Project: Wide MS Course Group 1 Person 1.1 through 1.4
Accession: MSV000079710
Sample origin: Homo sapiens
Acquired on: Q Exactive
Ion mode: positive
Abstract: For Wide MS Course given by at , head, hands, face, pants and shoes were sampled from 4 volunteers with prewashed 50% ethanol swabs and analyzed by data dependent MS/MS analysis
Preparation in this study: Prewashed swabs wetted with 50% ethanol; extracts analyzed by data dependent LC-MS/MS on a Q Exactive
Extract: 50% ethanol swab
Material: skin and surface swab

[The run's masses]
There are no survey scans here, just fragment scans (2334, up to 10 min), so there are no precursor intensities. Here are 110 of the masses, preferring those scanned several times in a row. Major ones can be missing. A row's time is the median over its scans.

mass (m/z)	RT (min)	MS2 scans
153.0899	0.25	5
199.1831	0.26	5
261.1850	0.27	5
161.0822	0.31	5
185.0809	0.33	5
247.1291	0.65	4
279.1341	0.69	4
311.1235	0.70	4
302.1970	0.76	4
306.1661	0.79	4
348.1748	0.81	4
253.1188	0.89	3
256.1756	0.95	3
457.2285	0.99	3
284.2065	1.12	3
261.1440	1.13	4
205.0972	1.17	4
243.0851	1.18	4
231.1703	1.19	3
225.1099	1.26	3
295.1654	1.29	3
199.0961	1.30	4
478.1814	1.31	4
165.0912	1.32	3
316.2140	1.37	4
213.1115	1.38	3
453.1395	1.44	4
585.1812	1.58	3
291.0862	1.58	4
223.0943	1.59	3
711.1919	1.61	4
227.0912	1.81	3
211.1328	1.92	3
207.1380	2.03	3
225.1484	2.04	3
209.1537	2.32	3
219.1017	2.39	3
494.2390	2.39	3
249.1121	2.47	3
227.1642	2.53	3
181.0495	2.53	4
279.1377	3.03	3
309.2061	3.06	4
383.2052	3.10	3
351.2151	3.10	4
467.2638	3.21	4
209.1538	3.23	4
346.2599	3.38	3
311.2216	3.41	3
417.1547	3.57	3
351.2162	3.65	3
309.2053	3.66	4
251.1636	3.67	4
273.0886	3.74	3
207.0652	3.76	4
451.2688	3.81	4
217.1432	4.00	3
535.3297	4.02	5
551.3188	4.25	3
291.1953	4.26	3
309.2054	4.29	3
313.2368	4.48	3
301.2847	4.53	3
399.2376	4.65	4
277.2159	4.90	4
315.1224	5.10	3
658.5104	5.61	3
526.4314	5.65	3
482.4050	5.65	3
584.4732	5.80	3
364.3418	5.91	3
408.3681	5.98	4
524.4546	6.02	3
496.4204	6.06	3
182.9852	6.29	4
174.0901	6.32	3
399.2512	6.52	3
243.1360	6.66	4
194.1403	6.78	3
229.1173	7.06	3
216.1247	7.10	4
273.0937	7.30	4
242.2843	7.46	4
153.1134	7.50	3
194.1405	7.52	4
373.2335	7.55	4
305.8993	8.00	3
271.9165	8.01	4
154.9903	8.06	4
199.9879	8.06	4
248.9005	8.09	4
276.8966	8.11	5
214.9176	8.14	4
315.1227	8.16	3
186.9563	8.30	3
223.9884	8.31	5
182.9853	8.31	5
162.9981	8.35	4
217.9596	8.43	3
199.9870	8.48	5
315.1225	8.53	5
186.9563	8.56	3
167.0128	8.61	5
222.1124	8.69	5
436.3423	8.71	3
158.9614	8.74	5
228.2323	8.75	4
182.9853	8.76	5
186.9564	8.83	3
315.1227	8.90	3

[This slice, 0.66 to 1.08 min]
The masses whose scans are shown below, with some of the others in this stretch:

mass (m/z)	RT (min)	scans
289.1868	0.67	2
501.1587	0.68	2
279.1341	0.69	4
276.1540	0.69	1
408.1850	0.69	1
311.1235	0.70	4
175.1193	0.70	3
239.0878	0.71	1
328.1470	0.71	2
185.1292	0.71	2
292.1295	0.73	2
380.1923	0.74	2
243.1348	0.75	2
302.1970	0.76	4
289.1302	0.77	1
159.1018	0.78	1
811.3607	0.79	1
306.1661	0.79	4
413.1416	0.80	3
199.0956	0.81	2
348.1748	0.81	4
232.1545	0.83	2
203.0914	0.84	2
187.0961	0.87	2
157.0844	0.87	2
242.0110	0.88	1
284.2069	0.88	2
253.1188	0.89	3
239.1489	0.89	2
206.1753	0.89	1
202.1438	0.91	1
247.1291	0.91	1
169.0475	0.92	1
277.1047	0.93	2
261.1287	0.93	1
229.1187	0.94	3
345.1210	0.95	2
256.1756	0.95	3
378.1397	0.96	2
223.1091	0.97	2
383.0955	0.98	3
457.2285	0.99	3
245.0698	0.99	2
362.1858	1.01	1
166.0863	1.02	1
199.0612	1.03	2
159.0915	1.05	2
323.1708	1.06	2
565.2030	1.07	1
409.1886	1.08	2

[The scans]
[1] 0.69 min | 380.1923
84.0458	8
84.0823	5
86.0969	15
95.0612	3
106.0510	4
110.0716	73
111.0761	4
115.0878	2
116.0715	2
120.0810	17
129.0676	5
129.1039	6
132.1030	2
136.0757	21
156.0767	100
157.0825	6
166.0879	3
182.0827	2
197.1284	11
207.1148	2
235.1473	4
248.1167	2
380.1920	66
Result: Best ion formula, uncertain: C17H26N5O5+. (p = 0.61).
Annotated peaks: m/z 380.1920 precursor | m/z 197.1284 C10H17N2O2+ | m/z 156.0767 C6H10N3O2+ | m/z 136.0757 C8H10NO+ | m/z 120.0810 C8H10N+ | m/z 110.0716 C5H8N3+ | m/z 86.0969 C5H12N+
Candidates for C17H25N5O5 [M+H]+, with the chance of each: CCC(C)C(NC(=O)C1CCC(=O)N1)C(=O)NC(Cc1cnc[nH]1)C(=O)O (in silico) 12% | not listed 88%

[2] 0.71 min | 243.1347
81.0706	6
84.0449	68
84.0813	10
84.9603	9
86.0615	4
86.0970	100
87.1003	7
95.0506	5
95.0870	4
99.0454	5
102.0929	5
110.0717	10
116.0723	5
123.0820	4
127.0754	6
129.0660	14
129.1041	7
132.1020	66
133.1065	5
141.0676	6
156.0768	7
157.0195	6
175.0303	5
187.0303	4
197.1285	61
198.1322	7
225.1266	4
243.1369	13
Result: Ion C11H19N2O4+, likely [M+H]+ of C11H18N2O4; structure open. (p = 0.89). Class: Carboxylic acids and derivatives.
Annotated peaks: m/z 197.1285 C10H17N2O2+ (CH2O2 lost) | m/z 132.1020 C6H14NO2+ | m/z 129.0660 C5H9N2O2+ | m/z 127.0754 C7H11O2+ | m/z 86.0970 C5H12N+ | m/z 84.0813 C5H10N+ | m/z 84.0449 C4H6NO+ | m/z 81.0706 C6H9+
Candidates for C11H18N2O4 [M+H]+, with the chance of each: Pyroglutamylleucine, CC(C)CC(NC(=O)C1CCC(=O)N1)C(=O)O 13% | CC(C)CC1NC(=O)C(CCC(=O)O)NC1=O 3% | not listed 84%

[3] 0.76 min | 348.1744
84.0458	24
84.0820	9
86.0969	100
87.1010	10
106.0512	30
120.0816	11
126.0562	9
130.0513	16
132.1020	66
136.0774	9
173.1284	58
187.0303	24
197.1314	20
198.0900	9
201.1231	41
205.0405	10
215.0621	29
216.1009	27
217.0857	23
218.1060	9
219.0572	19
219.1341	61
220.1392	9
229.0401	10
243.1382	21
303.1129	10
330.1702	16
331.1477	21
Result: Precursor loses NH3 to 331.1477. By mass alone: 120.0816 C8H10N+, 86.0969 C5H12N+. Ranked ion formulas (unconfirmed): C14H26N3O7+, score 0.34.

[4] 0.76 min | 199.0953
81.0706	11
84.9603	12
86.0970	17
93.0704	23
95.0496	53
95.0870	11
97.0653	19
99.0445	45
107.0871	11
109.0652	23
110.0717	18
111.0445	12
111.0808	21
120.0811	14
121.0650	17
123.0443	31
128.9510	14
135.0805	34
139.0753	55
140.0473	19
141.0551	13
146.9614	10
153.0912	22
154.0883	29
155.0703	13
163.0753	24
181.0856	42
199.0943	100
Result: Precursor loses H2O to 181.0856, 2 H2O to 163.0753, C2H4O2 to 139.0753, CH2O2 + H2O to 135.0805. By mass alone: 141.0551 C7H9O3+, 123.0443 C7H7O2+, 121.0650 C8H9O+, 120.0811 C8H10N+, 111.0808 C7H11O+, 111.0445 C6H7O2+, 109.0652 C7H9O+, 99.0445 C5H7O2+, 97.0653 C6H9O+, 95.0496 C6H7O+, 93.0704 C7H9+, 81.0706 C6H9+.

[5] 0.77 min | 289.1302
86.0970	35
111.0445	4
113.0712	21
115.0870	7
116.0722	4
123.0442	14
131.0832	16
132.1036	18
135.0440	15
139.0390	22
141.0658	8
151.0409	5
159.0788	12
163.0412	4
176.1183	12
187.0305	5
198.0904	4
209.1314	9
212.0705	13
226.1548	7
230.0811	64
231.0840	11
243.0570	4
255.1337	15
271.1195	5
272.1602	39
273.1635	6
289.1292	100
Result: The ion is C14H17N4O3+. This scan alone may not settle the call. (p = 0.91).
Annotated peaks: m/z 289.1292 precursor | m/z 271.1195 C14H15N4O2+ (H2O lost) | m/z 230.0811 C13H12NO3+ (CH5N3 lost) | m/z 212.0705 C13H10NO2+ (CH7N3O lost) | m/z 198.0904 C13H12NO+ (CH5N3O2 lost) | m/z 176.1183 C10H14N3+ | m/z 159.0788 C9H9N3+• | m/z 141.0658 C6H9N2O2+ | m/z 139.0390 C7H7O3+ | m/z 135.0440 C8H7O2+ | m/z 123.0442 C7H7O2+ | m/z 115.0870 C5H11N2O+ | m/z 113.0712 C5H9N2O+ | m/z 111.0445 C6H7O2+ | m/z 86.0970 C5H12N+

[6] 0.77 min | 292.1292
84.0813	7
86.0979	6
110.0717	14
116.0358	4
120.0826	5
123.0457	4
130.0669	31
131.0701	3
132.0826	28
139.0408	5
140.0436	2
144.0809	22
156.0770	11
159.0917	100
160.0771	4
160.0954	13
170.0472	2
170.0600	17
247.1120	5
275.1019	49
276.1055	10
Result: Likely Trp-Ser, NC(Cc1c[nH]c2ccccc12)C(=O)NC(CO)C(=O)O or a close isomer (C14H17N3O4, [M+H]+). (p = 0.72). Class: Carboxylic acids and derivatives.
Annotated peaks: m/z 275.1019 C14H15N2O4+ (NH3 lost) | m/z 170.0600 C11H8NO+ | m/z 159.0917 C10H11N2+ | m/z 156.0770 C6H10N3O2+ | m/z 144.0809 C10H10N+ | m/z 110.0717 C5H8N3+ | m/z 84.0813 C5H10N+

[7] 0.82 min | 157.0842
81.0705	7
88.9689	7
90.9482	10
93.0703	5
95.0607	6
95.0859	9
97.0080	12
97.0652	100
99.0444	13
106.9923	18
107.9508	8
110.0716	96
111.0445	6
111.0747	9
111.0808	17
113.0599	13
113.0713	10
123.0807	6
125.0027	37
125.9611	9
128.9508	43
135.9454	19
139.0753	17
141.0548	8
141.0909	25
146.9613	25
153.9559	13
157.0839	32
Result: Best ion formula, uncertain: C6H14NaO3+. The call may need more than this one scan.

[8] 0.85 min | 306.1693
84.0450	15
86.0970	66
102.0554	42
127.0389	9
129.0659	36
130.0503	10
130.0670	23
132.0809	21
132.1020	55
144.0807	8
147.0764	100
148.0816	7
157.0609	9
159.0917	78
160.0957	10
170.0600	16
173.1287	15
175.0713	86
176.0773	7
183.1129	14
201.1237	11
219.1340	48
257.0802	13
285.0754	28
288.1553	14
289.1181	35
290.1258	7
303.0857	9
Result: By mass alone: 159.0917 C10H11N2+, 144.0807 C10H10N+, 132.0809 C9H10N+, 130.0503 C5H8NO3+, 129.0659 C5H9N2O2+, 102.0554 C4H8NO2+, 86.0970 C5H12N+, 84.0450 C4H6NO+.

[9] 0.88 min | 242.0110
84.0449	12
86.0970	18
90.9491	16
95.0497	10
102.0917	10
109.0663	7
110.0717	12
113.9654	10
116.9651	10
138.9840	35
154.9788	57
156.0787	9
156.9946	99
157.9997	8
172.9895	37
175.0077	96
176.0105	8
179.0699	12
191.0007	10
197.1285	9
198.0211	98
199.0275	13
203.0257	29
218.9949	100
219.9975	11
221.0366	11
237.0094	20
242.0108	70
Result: Probably not a sample metabolite as such: iron adduct ion, FeC8H12NO4+. (p = 0.91)

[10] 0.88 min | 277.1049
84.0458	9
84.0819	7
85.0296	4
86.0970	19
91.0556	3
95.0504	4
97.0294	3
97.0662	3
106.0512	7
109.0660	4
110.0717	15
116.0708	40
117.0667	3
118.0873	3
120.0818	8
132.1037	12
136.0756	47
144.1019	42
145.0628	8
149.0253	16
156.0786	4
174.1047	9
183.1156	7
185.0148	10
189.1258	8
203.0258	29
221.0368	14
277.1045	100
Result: Precursor loses C5H8O4 to 145.0628. By mass alone: 116.0708 C5H10NO2+, 86.0970 C5H12N+.

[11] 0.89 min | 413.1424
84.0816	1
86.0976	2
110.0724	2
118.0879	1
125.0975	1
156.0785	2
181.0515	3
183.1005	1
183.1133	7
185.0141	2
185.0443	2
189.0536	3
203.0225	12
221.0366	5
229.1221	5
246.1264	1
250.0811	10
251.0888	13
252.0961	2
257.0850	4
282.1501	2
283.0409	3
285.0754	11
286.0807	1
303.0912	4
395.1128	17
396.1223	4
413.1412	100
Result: Precursor loses C6H10O5 to 251.0888. By mass alone: 84.0816 C5H10N+.

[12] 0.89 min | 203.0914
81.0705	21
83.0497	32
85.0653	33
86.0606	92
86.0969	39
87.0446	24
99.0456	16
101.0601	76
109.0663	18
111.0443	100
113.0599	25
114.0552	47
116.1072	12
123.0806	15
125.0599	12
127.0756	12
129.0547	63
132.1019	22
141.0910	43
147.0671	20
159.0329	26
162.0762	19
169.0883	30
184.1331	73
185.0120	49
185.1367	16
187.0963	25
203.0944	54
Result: By mass alone: 127.0756 C7H11O2+, 125.0599 C7H9O2+, 123.0806 C8H11O+, 113.0599 C6H9O2+, 111.0443 C6H7O2+, 101.0601 C5H9O2+, 87.0446 C4H7O2+, 86.0606 C4H8NO+, 85.0653 C5H9O+, 83.0497 C5H7O+, 81.0705 C6H9+.

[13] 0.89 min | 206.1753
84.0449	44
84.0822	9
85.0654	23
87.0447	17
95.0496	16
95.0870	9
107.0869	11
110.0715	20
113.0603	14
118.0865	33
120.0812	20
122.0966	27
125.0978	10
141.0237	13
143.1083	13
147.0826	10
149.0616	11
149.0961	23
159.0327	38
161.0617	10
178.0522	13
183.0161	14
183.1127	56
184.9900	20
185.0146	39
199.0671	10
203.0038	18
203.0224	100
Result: Best ion formula, uncertain: C10H24NO3+. This scan alone may not settle the call. Some main peaks are unassigned, so the spectrum may be mixed.

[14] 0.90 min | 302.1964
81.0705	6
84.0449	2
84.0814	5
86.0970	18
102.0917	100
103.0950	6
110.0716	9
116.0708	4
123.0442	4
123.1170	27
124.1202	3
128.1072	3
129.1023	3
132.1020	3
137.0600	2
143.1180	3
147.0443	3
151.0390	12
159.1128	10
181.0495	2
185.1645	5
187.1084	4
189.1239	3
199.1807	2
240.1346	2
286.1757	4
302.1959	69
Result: Best ion formula, uncertain: C15H28NO5+. (p = 0.66).
Annotated peaks: m/z 302.1959 precursor | m/z 151.0390 C8H7O3+ | m/z 123.1170 C9H15+ | m/z 123.0442 C7H7O2+ | m/z 102.0917 C5H12NO+ | m/z 86.0970 C5H12N+ | m/z 84.0814 C5H10N+ | m/z 81.0705 C6H9+
Candidates for C15H27NO5 [M+H]+, with the chance of each: CC1(C)CC(O)CC(C)(C)N1CCOC(=O)CCC(=O)O 41% | CC1(C)CC(OC(=O)CCC(=O)O)CC(C)(C)N1CCO 8% | not listed 51%

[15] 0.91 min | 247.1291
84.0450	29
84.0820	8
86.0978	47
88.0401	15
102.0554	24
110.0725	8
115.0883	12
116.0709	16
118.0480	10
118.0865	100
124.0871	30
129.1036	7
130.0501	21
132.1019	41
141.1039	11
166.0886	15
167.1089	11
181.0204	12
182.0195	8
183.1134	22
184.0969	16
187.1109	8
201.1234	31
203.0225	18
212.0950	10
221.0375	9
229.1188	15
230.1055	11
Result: Ion C10H19N2O5+, likely [M+H]+ of C10H18N2O5; structure open. (p = 0.81).
Annotated peaks: m/z 229.1188 C10H17N2O4+ (H2O lost) | m/z 201.1234 C9H17N2O3+ (CH2O2 lost) | m/z 184.0969 C9H14NO3+ (CH5NO2 lost) | m/z 183.1134 C9H15N2O2+ (CH2O2 + H2O lost) | m/z 132.1019 C6H14NO2+ | m/z 130.0501 C5H8NO3+ | m/z 118.0865 C5H12NO2+ | m/z 116.0709 C5H10NO2+ | m/z 102.0554 C4H8NO2+ | m/z 88.0401 C3H6NO2+ | m/z 84.0450 C4H6NO+
Candidates for C10H18N2O5 [M+H]+, with the chance of each: gamma-glutamylvaline, CC(C)C(NC(=O)CCC(N)C(=O)O)C(=O)O 21% | 2-amino-5-[[(1S)-1-carboxybutyl]amino]-5-oxopentanoic acid, CCCC(NC(=O)CCC(N)C(=O)O)C(=O)O 12% | aspartylleucine, CC(C)CC(NC(=O)C(N)CC(=O)O)C(=O)O 5% | not listed 62%

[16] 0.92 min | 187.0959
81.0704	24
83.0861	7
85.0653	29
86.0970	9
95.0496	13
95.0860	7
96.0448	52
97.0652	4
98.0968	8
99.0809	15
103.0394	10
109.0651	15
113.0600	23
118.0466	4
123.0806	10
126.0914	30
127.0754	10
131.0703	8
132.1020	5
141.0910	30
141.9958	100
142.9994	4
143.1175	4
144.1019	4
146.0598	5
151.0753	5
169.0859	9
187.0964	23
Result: Ion C9H15O4+, likely [M+H]+ of C9H14O4; structure open.

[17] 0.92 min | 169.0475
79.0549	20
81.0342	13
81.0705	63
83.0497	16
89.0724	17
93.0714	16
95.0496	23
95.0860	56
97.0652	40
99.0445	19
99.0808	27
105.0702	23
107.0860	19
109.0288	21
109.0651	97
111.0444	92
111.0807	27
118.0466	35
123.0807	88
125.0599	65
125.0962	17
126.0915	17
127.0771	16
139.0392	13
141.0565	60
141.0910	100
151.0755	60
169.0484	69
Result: Best ion formula, uncertain: C6H10NaO4+. The call may need more than this one scan. Some main peaks are unassigned, so the spectrum may be mixed.

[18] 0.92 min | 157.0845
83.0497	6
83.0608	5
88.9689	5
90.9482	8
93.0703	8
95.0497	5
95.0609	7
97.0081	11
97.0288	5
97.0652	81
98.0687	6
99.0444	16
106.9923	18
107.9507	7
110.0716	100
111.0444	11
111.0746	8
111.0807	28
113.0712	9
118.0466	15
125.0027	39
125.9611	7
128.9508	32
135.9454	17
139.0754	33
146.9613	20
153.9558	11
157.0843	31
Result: Best ion formula, uncertain: C6H14NaO3+. The call may need more than this one scan.

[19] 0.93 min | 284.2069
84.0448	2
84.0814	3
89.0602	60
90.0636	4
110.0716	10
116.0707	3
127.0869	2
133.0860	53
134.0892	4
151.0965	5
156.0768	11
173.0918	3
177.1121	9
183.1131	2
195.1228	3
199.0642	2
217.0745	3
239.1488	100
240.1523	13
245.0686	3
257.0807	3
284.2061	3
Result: [M+NH4]+ of C12H26O6; best candidate, uncertain: 3,6,9,12,15-Pentaoxaheptadecan-1-ol, CCOCCOCCOCCOCCOCCO. (p = 0.53). Class: Organooxygen compounds.
Annotated peaks: m/z 284.2061 precursor | m/z 239.1488 C10H23O6+ (C2H7N lost) | m/z 151.0965 C6H15O4+ | m/z 133.0860 C6H13O3+ | m/z 89.0602 C4H9O2+
Candidates for C12H26O6 [M+NH4]+, with the chance of each: 3,6,9,12,15-Pentaoxaheptadecan-1-ol, CCOCCOCCOCCOCCOCCO 53% | not listed 47%

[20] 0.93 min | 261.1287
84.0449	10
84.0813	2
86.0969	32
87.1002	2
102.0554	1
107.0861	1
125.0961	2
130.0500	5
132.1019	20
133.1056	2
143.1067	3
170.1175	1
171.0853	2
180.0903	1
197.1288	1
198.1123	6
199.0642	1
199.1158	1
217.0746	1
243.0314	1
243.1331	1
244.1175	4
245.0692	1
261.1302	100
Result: By mass alone: 130.0500 C5H8NO3+, 86.0969 C5H12N+, 84.0449 C4H6NO+.

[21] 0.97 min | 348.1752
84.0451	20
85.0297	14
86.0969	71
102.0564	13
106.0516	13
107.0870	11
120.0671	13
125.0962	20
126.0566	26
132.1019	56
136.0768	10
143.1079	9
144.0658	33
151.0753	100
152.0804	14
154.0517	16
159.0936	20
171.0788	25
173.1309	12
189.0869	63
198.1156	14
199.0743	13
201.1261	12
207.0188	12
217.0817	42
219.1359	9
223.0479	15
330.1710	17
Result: By mass alone: 144.0658 C6H10NO3+, 125.0962 C8H13O+, 86.0969 C5H12N+, 84.0451 C4H6NO+.

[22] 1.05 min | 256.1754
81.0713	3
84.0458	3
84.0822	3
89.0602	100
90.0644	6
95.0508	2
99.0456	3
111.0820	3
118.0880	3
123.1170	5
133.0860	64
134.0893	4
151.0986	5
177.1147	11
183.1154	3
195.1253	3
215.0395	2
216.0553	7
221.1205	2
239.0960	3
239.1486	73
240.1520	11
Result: Likely pentaethylene glycol, OCCOCCOCCOCCOCCO (C10H22O6, [M+NH4]+). (p = 0.89). Class: Organooxygen compounds.
Annotated peaks: m/z 239.1486 C10H23O6+ (NH3 lost) | m/z 133.0860 C6H13O3+ | m/z 123.1170 C9H15+ | m/z 89.0602 C4H9O2+
Candidates for C10H22O6 [M+NH4]+, with the chance of each: pentaethylene glycol, OCCOCCOCCOCCOCCO 89% | not listed 11%

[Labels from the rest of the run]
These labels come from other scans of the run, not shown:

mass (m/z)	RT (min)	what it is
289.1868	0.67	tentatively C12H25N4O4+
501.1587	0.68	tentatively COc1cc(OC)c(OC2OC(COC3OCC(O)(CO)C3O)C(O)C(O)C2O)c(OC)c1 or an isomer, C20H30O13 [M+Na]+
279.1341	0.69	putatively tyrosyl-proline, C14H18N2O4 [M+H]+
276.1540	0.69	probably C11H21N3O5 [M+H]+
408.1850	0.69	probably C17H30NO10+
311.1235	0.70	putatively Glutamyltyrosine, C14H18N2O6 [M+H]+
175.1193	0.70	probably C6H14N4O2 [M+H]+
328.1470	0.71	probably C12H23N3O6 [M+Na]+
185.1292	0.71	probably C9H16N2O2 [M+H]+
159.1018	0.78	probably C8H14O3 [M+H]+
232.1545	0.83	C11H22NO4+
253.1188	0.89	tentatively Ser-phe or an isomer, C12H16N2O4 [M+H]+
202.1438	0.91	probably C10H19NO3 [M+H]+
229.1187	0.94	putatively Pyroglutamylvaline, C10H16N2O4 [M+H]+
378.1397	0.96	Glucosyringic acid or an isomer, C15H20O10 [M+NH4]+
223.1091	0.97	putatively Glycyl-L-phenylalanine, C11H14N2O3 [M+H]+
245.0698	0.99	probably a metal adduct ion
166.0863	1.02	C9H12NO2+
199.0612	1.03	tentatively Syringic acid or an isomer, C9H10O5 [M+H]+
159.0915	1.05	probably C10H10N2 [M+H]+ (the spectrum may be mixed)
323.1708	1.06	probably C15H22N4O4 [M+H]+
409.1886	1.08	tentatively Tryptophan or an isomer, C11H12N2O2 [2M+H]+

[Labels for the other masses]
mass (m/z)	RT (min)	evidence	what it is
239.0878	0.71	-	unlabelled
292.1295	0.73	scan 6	likely Trp-Ser or an isomer, C14H17N3O4 [M+H]+
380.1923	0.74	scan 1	tentatively C17H26N5O5+
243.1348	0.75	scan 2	probably C11H18N2O4 [M+H]+
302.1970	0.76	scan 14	tentatively C15H28NO5+
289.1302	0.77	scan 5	probably C14H17N4O3+
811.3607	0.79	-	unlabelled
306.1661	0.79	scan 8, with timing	probably [M+H]+ of the molecule that gives 328.1470 (C12H23N3O6)
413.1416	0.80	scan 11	unlabelled
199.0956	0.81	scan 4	unlabelled
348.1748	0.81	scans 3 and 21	unlabelled
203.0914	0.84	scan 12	unlabelled
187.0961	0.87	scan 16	probably C9H14O4 [M+H]+
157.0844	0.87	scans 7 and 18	tentatively C6H14NaO3+
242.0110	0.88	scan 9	probably an iron adduct ion
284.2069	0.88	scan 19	tentatively 3,6,9,12,15-Pentaoxaheptadecan-1-ol, C12H26O6 [M+NH4]+, usually a lab contaminant
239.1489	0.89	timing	probably [M+H]+ of the molecule that gives 256.1756 (likely pentaethylene glycol), usually a lab contaminant
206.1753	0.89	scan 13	tentatively C10H24NO3+ (the spectrum may be mixed)
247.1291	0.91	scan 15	probably C10H18N2O5 [M+H]+
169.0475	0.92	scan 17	tentatively C6H10NaO4+ (the spectrum may be mixed)
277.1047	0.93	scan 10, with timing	probably [M+K]+ of the molecule that gives 256.1756 (likely pentaethylene glycol), usually a lab contaminant
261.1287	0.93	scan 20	unlabelled
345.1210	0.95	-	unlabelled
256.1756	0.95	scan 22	likely pentaethylene glycol, C10H22O6 [M+NH4]+, usually a lab contaminant
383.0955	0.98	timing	probably [M+Na]+ of the molecule that gives 378.1397 (Glucosyringic acid or an isomer)
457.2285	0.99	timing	probably [2M+H]+ of the molecule that gives 229.1187 (putatively Pyroglutamylvaline)
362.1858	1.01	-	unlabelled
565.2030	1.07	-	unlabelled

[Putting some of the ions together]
- At 0.71 min, 2 masses probably come from one molecule, C12H23N3O6: 328.1470 [M+Na]+ and 306.1661 [M+H]+.
- At 0.94 min, 2 masses probably come from one molecule, putatively Pyroglutamylvaline (C10H16N2O4): 229.1187 [M+H]+ and 457.2285 [2M+H]+.
- At 0.95 min, 3 masses probably come from one molecule, likely pentaethylene glycol (C10H22O6), usually a lab contaminant: 256.1756 [M+NH4]+, 239.1489 [M+H]+ and 277.1047 [M+K]+.
- At 0.96 min, 2 masses probably come from one molecule, Glucosyringic acid or an isomer (C15H20O10): 378.1397 [M+NH4]+ and 383.0955 [M+Na]+.